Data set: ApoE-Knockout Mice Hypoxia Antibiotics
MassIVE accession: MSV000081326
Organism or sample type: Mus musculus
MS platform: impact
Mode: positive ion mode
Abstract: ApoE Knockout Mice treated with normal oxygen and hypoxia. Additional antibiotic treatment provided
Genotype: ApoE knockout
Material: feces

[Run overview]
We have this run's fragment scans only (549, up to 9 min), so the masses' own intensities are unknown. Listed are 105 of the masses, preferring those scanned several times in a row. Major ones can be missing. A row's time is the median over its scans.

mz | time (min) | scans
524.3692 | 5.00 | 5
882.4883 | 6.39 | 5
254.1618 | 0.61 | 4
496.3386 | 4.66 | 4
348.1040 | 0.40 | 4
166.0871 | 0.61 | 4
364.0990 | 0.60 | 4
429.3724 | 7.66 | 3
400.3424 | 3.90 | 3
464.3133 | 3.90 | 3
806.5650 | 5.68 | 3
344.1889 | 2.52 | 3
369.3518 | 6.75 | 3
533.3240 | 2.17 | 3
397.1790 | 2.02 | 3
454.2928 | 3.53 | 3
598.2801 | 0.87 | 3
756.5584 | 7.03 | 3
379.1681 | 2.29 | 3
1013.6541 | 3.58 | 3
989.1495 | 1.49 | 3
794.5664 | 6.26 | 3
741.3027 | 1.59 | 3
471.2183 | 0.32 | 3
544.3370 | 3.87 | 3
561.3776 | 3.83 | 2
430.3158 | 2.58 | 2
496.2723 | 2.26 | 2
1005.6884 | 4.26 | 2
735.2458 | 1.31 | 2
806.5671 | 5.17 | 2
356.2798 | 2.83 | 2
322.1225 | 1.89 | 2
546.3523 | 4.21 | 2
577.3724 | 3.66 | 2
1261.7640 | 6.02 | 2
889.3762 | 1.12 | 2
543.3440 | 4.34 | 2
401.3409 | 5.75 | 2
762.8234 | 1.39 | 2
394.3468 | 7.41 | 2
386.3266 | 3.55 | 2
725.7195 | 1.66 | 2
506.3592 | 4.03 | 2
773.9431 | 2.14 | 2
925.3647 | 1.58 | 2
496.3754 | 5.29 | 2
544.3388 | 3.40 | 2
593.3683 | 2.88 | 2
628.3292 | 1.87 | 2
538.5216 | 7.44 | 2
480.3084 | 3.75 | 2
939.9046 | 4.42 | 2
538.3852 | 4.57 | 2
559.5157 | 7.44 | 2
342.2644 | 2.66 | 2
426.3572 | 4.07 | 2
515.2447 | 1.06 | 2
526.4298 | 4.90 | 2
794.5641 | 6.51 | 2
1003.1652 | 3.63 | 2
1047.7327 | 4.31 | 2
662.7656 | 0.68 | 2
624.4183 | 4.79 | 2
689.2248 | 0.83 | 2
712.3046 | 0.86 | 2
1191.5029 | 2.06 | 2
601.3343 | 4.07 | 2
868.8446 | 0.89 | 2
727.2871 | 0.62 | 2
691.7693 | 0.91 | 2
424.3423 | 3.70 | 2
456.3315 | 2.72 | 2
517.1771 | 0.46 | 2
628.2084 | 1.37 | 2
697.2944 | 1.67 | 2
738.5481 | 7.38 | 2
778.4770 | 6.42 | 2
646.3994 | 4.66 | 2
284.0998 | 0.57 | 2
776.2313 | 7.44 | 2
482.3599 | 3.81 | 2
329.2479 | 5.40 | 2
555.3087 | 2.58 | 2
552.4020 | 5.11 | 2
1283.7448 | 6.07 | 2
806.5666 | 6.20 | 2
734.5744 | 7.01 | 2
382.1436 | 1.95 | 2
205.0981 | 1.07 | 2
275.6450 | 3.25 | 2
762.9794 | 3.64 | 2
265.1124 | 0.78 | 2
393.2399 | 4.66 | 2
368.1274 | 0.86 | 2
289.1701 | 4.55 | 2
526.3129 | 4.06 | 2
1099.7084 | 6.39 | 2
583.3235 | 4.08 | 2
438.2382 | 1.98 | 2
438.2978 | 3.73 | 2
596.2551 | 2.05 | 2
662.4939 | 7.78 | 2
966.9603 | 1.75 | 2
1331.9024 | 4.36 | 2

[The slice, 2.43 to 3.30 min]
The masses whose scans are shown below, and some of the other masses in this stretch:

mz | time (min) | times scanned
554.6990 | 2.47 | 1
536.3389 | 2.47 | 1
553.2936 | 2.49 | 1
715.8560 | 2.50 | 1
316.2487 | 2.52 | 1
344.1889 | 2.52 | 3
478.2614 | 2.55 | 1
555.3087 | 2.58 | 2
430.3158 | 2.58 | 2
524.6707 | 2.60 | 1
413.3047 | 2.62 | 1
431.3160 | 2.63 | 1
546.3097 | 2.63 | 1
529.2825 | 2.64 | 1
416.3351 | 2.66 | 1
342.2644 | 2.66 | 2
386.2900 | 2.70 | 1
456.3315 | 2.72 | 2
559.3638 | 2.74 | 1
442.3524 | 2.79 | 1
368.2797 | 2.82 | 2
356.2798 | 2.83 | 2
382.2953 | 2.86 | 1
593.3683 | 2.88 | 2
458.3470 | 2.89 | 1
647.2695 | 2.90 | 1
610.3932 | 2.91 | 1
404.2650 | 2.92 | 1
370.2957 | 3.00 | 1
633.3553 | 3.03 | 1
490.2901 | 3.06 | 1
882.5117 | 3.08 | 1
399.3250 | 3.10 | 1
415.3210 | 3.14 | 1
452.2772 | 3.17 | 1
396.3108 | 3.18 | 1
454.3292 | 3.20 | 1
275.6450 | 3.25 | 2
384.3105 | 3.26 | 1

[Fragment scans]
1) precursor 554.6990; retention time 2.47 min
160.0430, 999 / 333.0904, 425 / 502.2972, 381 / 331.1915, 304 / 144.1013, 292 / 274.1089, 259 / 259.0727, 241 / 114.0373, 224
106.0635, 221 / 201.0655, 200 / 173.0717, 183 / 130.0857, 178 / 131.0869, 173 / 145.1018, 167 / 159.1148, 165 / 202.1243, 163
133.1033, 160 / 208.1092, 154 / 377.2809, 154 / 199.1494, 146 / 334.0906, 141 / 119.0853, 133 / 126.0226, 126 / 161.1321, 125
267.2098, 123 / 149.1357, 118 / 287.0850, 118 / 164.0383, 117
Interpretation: Fragments with one fitting formula: 161.1321 C12H17+, 145.1018 C11H13+, 119.0853 C9H11+. No confident formula. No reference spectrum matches.

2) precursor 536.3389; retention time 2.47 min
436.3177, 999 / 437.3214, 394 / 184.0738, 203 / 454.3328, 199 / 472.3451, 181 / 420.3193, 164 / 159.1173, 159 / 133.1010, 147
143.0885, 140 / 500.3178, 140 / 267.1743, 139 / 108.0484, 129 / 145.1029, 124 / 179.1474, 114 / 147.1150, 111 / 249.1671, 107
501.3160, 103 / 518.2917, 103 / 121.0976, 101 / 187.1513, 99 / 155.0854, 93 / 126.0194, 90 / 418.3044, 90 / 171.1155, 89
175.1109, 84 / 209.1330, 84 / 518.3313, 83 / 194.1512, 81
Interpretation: Losses from the precursor: 2 H2O to 500.3178. Fragments with one fitting formula: 159.1173 C12H15+, 155.0854 C12H11+, 133.1010 C10H13+, 126.0194 C5H4NO3+. No confident formula. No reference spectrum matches.

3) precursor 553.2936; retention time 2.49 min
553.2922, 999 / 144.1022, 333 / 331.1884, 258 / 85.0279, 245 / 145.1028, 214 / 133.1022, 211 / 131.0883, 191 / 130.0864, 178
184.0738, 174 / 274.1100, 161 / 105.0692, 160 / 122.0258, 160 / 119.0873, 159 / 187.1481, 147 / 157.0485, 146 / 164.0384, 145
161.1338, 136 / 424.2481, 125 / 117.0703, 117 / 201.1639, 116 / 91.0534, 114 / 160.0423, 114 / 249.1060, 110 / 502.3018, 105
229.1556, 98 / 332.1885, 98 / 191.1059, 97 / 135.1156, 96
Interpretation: Fragments with one fitting formula: 133.1022 C10H13+, 117.0703 C9H9+, 85.0279 C4H5O2+. No confident formula. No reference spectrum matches.

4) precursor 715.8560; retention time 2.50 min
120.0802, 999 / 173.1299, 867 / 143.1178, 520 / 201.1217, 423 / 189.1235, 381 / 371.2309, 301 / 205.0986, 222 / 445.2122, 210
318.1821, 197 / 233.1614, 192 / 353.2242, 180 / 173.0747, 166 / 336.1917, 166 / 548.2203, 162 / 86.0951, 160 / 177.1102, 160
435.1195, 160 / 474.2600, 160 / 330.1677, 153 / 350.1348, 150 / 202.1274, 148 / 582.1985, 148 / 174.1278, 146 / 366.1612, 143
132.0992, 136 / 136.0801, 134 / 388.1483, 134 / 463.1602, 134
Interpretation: Fragments with one fitting formula: 174.1278 C12H16N+, 120.0802 C8H10N+. Commonly read as 120.0802 (phenylalanine immonium), though other structures fit. No confident formula. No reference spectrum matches.

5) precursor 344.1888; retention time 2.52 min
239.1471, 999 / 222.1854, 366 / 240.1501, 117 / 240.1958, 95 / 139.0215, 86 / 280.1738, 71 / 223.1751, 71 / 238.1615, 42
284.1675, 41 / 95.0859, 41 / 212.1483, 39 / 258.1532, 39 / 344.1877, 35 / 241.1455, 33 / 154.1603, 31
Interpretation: Tentative composition C17H30NO4S+.
Assigned peaks:
- 95.0859: C7H11+
- 139.0215: C7H7OS+
- 222.1854: C14H24NO+
- 238.1615: C14H24NS+
- 239.1471: C14H23OS+
- 240.1958: C14H26NO2+
- 280.1738: C16H26NOS+ loss of CH2O2 + H2O
- 284.1675: C15H26NO2S+ loss of C2H4O2
- 344.1877: precursor

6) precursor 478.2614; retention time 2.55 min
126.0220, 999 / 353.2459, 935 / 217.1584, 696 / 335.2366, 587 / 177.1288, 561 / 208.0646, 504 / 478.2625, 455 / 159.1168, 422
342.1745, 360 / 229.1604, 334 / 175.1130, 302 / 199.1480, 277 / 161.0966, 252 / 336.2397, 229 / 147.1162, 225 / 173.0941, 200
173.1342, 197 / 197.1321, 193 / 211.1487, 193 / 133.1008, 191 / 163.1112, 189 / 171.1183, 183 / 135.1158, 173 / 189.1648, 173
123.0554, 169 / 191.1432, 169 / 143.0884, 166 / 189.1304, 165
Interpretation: C26H40NO5S+; most likely C26H39NO5S as [M+H]+. No structure assigned.
Assigned peaks:
- 126.0220: C2H8NO3S+
- 133.1008: C10H13+
- 135.1158: C10H15+
- 143.0884: C8H15S+
- 147.1162: C11H15+
- 159.1168: C12H15+
- 161.0966: C11H13O+
- 163.1112: C11H15O+
- 175.1130: C12H15O+
- 189.1304: C10H21OS+
- 189.1648: C14H21+
- 191.1432: C13H19O+
- 197.1321: C15H17+
- 199.1480: C15H19+
- 208.0646: C7H14NO4S+
- 211.1487: C16H19+
- 217.1584: C15H21O+
- 229.1604: C13H25OS+
- 335.2366: C24H31O+
- 342.1745: C17H28NO4S+
- 353.2459: C24H33O2+
- 478.2625: precursor
Candidates, with the chance of each:
- CC(CCC(=O)NCCS(=O)(=O)O)C1CCC2C3C=CC4=CC(=O)CCC4(C)C3CCC12C as [M+H]+ (in silico) 17%
- CC(CCC(=O)NCCS(=O)(=O)O)C1CCC2C3C(O)CC4=CC(=O)CCC4(C)C3CCC12C as [M+H-H2O]+ 6%
- none of these 77%

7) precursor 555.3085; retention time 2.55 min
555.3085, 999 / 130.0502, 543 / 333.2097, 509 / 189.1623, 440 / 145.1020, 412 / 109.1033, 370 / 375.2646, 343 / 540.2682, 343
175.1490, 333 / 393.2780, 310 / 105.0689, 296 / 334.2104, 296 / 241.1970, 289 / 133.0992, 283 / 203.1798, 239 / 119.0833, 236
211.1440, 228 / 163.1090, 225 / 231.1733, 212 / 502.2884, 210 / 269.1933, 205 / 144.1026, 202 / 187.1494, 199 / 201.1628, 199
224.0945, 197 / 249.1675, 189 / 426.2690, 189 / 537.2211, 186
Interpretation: Tentative composition C28H47N2O7S+. A better scan would help confirm this.
Assigned peaks:
- 105.0689: C8H9+
- 130.0502: C5H8NO3+
- 144.1026: C7H14NO2+
- 145.1020: C11H13+
- 175.1490: C13H19+
- 187.1494: C14H19+
- 201.1628: C15H21+
- 203.1798: C15H23+
- 211.1440: C11H19N2O2+
- 224.0945: C8H18NO4S+
- 231.1733: C16H23O+
- 241.1970: C15H29S+
- 249.1675: C16H25S+
- 269.1933: C16H29OS+
- 333.2097: C17H33O4S+
- 375.2646: C22H35N2O3+
- 426.2690: C23H40NO4S+
- 502.2884: C28H42N2O4S+•
- 555.3085: precursor

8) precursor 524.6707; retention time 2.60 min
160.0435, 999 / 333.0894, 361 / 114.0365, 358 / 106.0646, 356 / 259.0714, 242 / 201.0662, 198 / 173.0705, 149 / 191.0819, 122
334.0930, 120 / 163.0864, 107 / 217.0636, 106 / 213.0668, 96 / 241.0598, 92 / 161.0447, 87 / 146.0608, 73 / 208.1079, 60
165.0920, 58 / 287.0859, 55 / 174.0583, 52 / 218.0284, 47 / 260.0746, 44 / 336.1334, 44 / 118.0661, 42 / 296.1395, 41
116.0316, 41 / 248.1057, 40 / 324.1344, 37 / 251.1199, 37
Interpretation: Fragments with one fitting formula: 165.0920 C10H13O2+, 106.0646 C7H8N+. No confident formula. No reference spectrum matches.

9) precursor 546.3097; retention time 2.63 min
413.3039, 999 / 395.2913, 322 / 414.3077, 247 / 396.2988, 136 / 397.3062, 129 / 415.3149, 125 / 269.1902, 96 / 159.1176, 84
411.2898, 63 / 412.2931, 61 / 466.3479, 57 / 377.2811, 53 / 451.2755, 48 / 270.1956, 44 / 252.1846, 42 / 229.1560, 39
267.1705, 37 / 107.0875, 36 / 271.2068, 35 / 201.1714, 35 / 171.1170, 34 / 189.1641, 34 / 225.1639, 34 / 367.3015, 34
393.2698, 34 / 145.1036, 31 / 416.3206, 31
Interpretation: Ion formula C27H48NO8S+; adduct and structure open. Another ion of the same compound would help confirm this. Some main peaks are unassigned, so the spectrum may be mixed.

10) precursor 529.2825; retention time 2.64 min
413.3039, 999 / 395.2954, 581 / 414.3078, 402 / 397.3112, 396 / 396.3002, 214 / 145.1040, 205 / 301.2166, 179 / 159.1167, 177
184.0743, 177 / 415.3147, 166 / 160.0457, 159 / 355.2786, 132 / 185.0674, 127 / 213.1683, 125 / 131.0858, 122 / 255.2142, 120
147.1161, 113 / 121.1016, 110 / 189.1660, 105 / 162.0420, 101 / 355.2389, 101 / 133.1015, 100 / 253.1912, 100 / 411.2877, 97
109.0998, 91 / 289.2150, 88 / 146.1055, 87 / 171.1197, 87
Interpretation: Ion formula C27H45O8S+; adduct and structure open. Likely class: Steroids and steroid derivatives.
Assigned peaks:
- 121.1016: C9H13+
- 131.0858: C10H11+
- 133.1015: C10H13+
- 145.1040: C8H17S+
- 147.1161: C11H15+
- 159.1167: C12H15+
- 171.1197: C10H19S+
- 189.1660: C11H25S+
- 213.1683: C13H25S+
- 255.2142: C16H31S+
- 289.2150: C19H29O2+
- 301.2166: C20H29O2+
- 395.2954: C24H43O2S+
- 397.3112: C24H45O2S+

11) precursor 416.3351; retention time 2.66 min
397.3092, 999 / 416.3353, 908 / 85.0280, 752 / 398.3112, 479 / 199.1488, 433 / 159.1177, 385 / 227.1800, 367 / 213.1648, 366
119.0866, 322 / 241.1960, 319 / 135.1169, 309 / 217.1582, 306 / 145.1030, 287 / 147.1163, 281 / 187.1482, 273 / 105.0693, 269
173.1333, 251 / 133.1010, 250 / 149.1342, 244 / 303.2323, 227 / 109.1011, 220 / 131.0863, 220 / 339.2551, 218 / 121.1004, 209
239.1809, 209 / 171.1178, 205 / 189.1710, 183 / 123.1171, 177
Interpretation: Tentative composition C23H46NO5+. A better scan would help confirm this.
Assigned peaks:
- 85.0280: C4H5O2+
- 105.0693: C8H9+
- 109.1011: C8H13+
- 119.0866: C9H11+
- 121.1004: C9H13+
- 123.1171: C9H15+
- 131.0863: C10H11+
- 133.1010: C10H13+
- 135.1169: C10H15+
- 147.1163: C11H15+
- 159.1177: C12H15+
- 171.1178: C13H15+
- 173.1333: C13H17+
- 187.1482: C14H19+
- 199.1488: C15H19+
- 213.1648: C16H21+
- 217.1582: C15H21O+
- 227.1800: C17H23+
- 303.2323: C20H31O2+
- 339.2551: C20H35O4+
- 416.3353: precursor

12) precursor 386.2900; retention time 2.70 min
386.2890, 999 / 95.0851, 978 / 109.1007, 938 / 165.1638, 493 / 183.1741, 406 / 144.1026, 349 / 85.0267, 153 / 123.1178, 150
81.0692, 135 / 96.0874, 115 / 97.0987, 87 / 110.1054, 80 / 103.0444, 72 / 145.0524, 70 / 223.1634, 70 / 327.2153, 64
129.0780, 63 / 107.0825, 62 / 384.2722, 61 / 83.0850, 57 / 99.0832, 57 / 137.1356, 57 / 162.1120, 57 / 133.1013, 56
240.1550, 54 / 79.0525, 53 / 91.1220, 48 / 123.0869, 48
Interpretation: C21H40NO5+; most likely C21H39NO5 as [M+H]+. No structure assigned.
Assigned peaks:
- 81.0692: C6H9+
- 83.0850: C6H11+
- 95.0851: C7H11+
- 109.1007: C8H13+
- 123.1178: C9H15+
- 133.1013: C10H13+
- 144.1026: C7H14NO2+
- 162.1120: C7H16NO3+
- 165.1638: C12H21+
- 183.1741: C12H23O+
- 327.2153: C18H31O5+ loss of C3H9N
- 386.2890: precursor

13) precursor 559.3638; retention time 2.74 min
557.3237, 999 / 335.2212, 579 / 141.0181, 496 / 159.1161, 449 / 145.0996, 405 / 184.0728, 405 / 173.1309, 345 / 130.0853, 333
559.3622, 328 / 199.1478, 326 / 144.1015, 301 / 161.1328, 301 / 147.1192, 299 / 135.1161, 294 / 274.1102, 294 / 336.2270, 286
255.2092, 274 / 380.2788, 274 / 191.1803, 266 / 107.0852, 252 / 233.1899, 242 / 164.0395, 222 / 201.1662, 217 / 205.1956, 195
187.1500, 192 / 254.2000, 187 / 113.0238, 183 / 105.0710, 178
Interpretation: Fragments with one fitting formula: 161.1328 C12H17+, 113.0238 C5H5O3+, 107.0852 C8H11+, 105.0710 C8H9+. No confident formula. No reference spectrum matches.

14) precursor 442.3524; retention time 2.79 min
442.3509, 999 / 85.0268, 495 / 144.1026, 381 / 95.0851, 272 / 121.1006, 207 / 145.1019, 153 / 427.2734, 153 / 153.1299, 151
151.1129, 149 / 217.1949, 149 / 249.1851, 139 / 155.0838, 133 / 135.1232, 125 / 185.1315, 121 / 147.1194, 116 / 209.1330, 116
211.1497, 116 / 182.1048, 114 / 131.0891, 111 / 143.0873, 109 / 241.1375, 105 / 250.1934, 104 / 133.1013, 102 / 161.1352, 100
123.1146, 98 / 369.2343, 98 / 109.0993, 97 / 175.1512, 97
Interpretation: Tentative composition C25H48NO5+.

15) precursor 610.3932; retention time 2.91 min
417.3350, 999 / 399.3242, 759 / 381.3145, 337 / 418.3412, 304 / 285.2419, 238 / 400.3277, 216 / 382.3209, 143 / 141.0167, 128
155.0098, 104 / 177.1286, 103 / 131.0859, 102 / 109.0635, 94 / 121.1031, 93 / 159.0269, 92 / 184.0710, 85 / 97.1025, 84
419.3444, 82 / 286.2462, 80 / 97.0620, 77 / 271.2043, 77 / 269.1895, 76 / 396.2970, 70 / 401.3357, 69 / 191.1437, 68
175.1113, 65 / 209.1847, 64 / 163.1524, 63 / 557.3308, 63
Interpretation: Tentative composition C33H56NO9+.
Assigned peaks:
- 131.0859: C10H11+
- 175.1113: C12H15O+
- 177.1286: C12H17O+
- 191.1437: C13H19O+
- 269.1895: C19H25O+
- 271.2043: C19H27O+
- 285.2419: C17H33O3+
- 381.3145: C27H41O+
- 382.3209: C27H42O+•
- 396.2970: C19H42NO7+
- 399.3242: C27H43O2+
- 417.3350: C27H45O3+

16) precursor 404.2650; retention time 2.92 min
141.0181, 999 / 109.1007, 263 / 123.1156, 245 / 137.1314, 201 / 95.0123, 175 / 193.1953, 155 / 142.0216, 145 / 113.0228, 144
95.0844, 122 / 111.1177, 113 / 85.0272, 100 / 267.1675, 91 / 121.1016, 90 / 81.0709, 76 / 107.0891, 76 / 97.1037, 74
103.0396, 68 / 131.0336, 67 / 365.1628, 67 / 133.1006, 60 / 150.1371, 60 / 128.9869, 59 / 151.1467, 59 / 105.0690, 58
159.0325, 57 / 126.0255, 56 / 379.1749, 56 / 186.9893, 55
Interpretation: C20H38NO7+; most likely C20H34O7 as [M+NH4]+. No structure assigned. A better scan would help confirm this.
Assigned peaks:
- 81.0709: C6H9+
- 85.0272: C4H5O2+
- 95.0123: C5H3O2+
- 95.0844: C7H11+
- 103.0396: C4H7O3+
- 105.0690: C8H9+
- 109.1007: C8H13+
- 111.1177: C8H15+
- 113.0228: C5H5O3+
- 121.1016: C9H13+
- 123.1156: C9H15+
- 131.0336: C5H7O4+
- 133.1006: C10H13+
- 137.1314: C10H17+
- 141.0181: C6H5O4+
- 193.1953: C14H25+
Candidates for C20H34O7 [M+NH4]+, with the chance of each:
- CCCCCCCCCCCCCC(=O)OCC(O)C1OC(=O)C(O)=C1O 9%
- CCCCCCCCCCCCCC(=O)OCC(O)C1OC(=O)C(O)C1=O 4%
- CCCCCCCCCCCCOC1=C(O)C(C(O)COC(C)=O)OC1=O 4%
- none of these 83%

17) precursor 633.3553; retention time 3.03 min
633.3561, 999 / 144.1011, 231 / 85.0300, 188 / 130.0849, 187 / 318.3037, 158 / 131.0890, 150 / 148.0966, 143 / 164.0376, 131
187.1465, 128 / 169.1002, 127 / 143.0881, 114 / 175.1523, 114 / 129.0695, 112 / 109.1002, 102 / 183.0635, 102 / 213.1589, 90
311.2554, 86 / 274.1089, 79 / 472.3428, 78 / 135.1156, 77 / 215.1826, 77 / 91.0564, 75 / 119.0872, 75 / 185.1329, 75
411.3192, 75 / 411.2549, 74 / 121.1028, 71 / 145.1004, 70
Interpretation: Fragments with one fitting formula: 148.0966 C6H14NO3+, 129.0695 C10H9+. No confident formula. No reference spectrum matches.

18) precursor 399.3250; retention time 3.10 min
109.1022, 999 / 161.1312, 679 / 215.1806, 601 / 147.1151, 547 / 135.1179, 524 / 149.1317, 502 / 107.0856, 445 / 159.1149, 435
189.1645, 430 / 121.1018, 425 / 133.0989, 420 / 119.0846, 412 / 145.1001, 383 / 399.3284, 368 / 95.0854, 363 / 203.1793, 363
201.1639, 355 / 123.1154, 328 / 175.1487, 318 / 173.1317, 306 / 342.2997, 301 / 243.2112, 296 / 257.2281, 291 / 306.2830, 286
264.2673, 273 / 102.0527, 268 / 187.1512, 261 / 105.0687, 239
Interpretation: C27H43O2+; most likely C27H46O4 as [M+H-2H2O]+. No structure assigned. Likely class: Steroids and steroid derivatives.
Assigned peaks:
- 95.0854: C7H11+
- 105.0687: C8H9+
- 107.0856: C8H11+
- 109.1022: C8H13+
- 119.0846: C9H11+
- 121.1018: C9H13+
- 135.1179: C10H15+
- 145.1001: C11H13+
- 149.1317: C11H17+
- 173.1317: C13H17+
- 175.1487: C13H19+
- 189.1645: C14H21+
- 201.1639: C15H21+
- 203.1793: C15H23+
- 215.1806: C16H23+
- 243.2112: C18H27+
- 257.2281: C19H29+
- 399.3284: precursor
Candidates, with the chance of each:
- 3beta,7beta-Dihydroxy-5beta-cholestan-26-oic acid, CC(CCCC(C)C1CCC2C3C(O)CC4CC(O)CCC4(C)C3CCC12C)C(=O)O as [M+H-2H2O]+ 13%
- 3-hydroxy-5-cholestenoic acid, CC(CCCC(C)C1CCC2C3CC=C4CC(O)CCC4(C)C3CCC12C)C(=O)O as [M+H-H2O]+ 13%
- none of these 74%

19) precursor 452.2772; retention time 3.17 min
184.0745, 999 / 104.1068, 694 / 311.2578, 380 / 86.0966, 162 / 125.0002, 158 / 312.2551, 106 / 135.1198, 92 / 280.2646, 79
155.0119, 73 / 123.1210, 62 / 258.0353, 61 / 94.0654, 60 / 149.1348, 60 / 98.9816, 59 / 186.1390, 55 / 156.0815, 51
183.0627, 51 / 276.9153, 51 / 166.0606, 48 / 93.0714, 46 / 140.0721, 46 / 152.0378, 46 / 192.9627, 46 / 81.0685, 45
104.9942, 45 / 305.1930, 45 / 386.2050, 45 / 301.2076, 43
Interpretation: Tentative composition C21H43NO7P+.
Assigned peaks:
- 86.0966: C5H12N+
- 94.0654: C6H8N+
- 104.1068: C5H14NO+
- 125.0002: C2H6O4P+
- 156.0815: C11H10N+
- 280.2646: C18H34NO+
- 311.2578: C19H35O3+
- 312.2551: C18H34NO3+

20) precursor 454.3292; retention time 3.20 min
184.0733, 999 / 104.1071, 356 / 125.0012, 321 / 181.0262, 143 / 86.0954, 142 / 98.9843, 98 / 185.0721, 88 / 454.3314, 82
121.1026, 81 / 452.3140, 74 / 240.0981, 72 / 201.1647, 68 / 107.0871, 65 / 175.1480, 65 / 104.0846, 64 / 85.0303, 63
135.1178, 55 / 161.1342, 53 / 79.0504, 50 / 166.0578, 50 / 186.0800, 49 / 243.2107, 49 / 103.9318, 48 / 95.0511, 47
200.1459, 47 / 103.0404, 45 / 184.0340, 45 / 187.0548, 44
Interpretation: Probably LPC O-14:0, C22H48NO6P, as [M+H]+.
Assigned peaks:
- 86.0954: C5H12N+
- 98.9843: H4O4P+
- 104.1071: C5H14NO+
- 135.1178: C10H15+
- 175.1480: C13H19+
- 181.0262: C5H10O5P+
- 184.0733: C5H15NO4P+
- 201.1647: C15H21+
- 240.0981: C8H19NO5P+
- 243.2107: C18H27+
- 454.3314: precursor

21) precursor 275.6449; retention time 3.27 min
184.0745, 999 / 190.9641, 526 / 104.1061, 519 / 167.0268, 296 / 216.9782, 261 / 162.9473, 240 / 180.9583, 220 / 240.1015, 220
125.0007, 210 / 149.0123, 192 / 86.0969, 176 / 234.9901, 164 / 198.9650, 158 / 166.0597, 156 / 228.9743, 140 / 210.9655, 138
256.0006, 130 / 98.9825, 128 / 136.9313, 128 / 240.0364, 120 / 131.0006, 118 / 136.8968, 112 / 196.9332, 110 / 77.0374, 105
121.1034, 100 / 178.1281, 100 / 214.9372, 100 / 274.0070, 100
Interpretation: No confident formula. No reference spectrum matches.

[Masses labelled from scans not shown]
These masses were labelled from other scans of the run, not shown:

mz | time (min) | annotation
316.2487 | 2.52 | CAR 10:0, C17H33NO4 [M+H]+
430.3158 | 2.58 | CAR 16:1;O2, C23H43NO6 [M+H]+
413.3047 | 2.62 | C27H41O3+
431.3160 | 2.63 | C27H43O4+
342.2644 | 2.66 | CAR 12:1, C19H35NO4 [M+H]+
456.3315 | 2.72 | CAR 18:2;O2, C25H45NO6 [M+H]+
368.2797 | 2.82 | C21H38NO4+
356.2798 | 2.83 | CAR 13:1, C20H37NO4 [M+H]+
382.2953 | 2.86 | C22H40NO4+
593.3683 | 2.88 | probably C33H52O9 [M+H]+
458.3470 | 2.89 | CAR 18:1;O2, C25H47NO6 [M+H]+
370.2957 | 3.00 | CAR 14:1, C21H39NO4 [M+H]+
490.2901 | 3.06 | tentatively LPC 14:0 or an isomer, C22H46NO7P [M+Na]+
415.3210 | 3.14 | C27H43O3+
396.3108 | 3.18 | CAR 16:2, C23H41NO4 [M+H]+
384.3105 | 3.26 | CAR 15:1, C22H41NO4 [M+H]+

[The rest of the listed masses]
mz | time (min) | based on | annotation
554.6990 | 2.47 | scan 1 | unknown
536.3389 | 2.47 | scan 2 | unknown
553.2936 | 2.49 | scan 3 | unknown
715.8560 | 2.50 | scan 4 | unknown
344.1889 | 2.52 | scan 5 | tentatively C17H30NO4S+
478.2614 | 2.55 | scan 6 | probably C26H39NO5S [M+H]+
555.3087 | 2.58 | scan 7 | tentatively C28H47N2O7S+
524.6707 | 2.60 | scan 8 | unknown
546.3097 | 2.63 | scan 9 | probably C27H48NO8S+ (the spectrum may be mixed)
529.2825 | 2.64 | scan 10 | C27H45O8S+
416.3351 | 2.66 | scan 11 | tentatively C23H46NO5+
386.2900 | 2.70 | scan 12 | probably C21H39NO5 [M+H]+
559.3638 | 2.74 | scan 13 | unknown
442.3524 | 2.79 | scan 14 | tentatively C25H48NO5+
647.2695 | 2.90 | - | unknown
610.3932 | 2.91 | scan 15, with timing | probably [M+NH4]+ of the molecule that gives 593.3683 (C33H52O9)
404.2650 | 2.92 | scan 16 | probably C20H34O7 [M+NH4]+
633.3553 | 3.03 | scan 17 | unknown
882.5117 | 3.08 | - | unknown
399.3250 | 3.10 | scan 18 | probably C27H46O4 [M+H-2H2O]+
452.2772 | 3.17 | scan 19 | tentatively C21H43NO7P+
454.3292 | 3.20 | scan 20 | likely LPC O-14:0, C22H48NO6P [M+H]+
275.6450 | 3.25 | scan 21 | unknown

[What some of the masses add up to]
- At 2.88 min, 2 masses probably come from one molecule, C33H52O9: 593.3683 [M+H]+ and 610.3932 [M+NH4]+.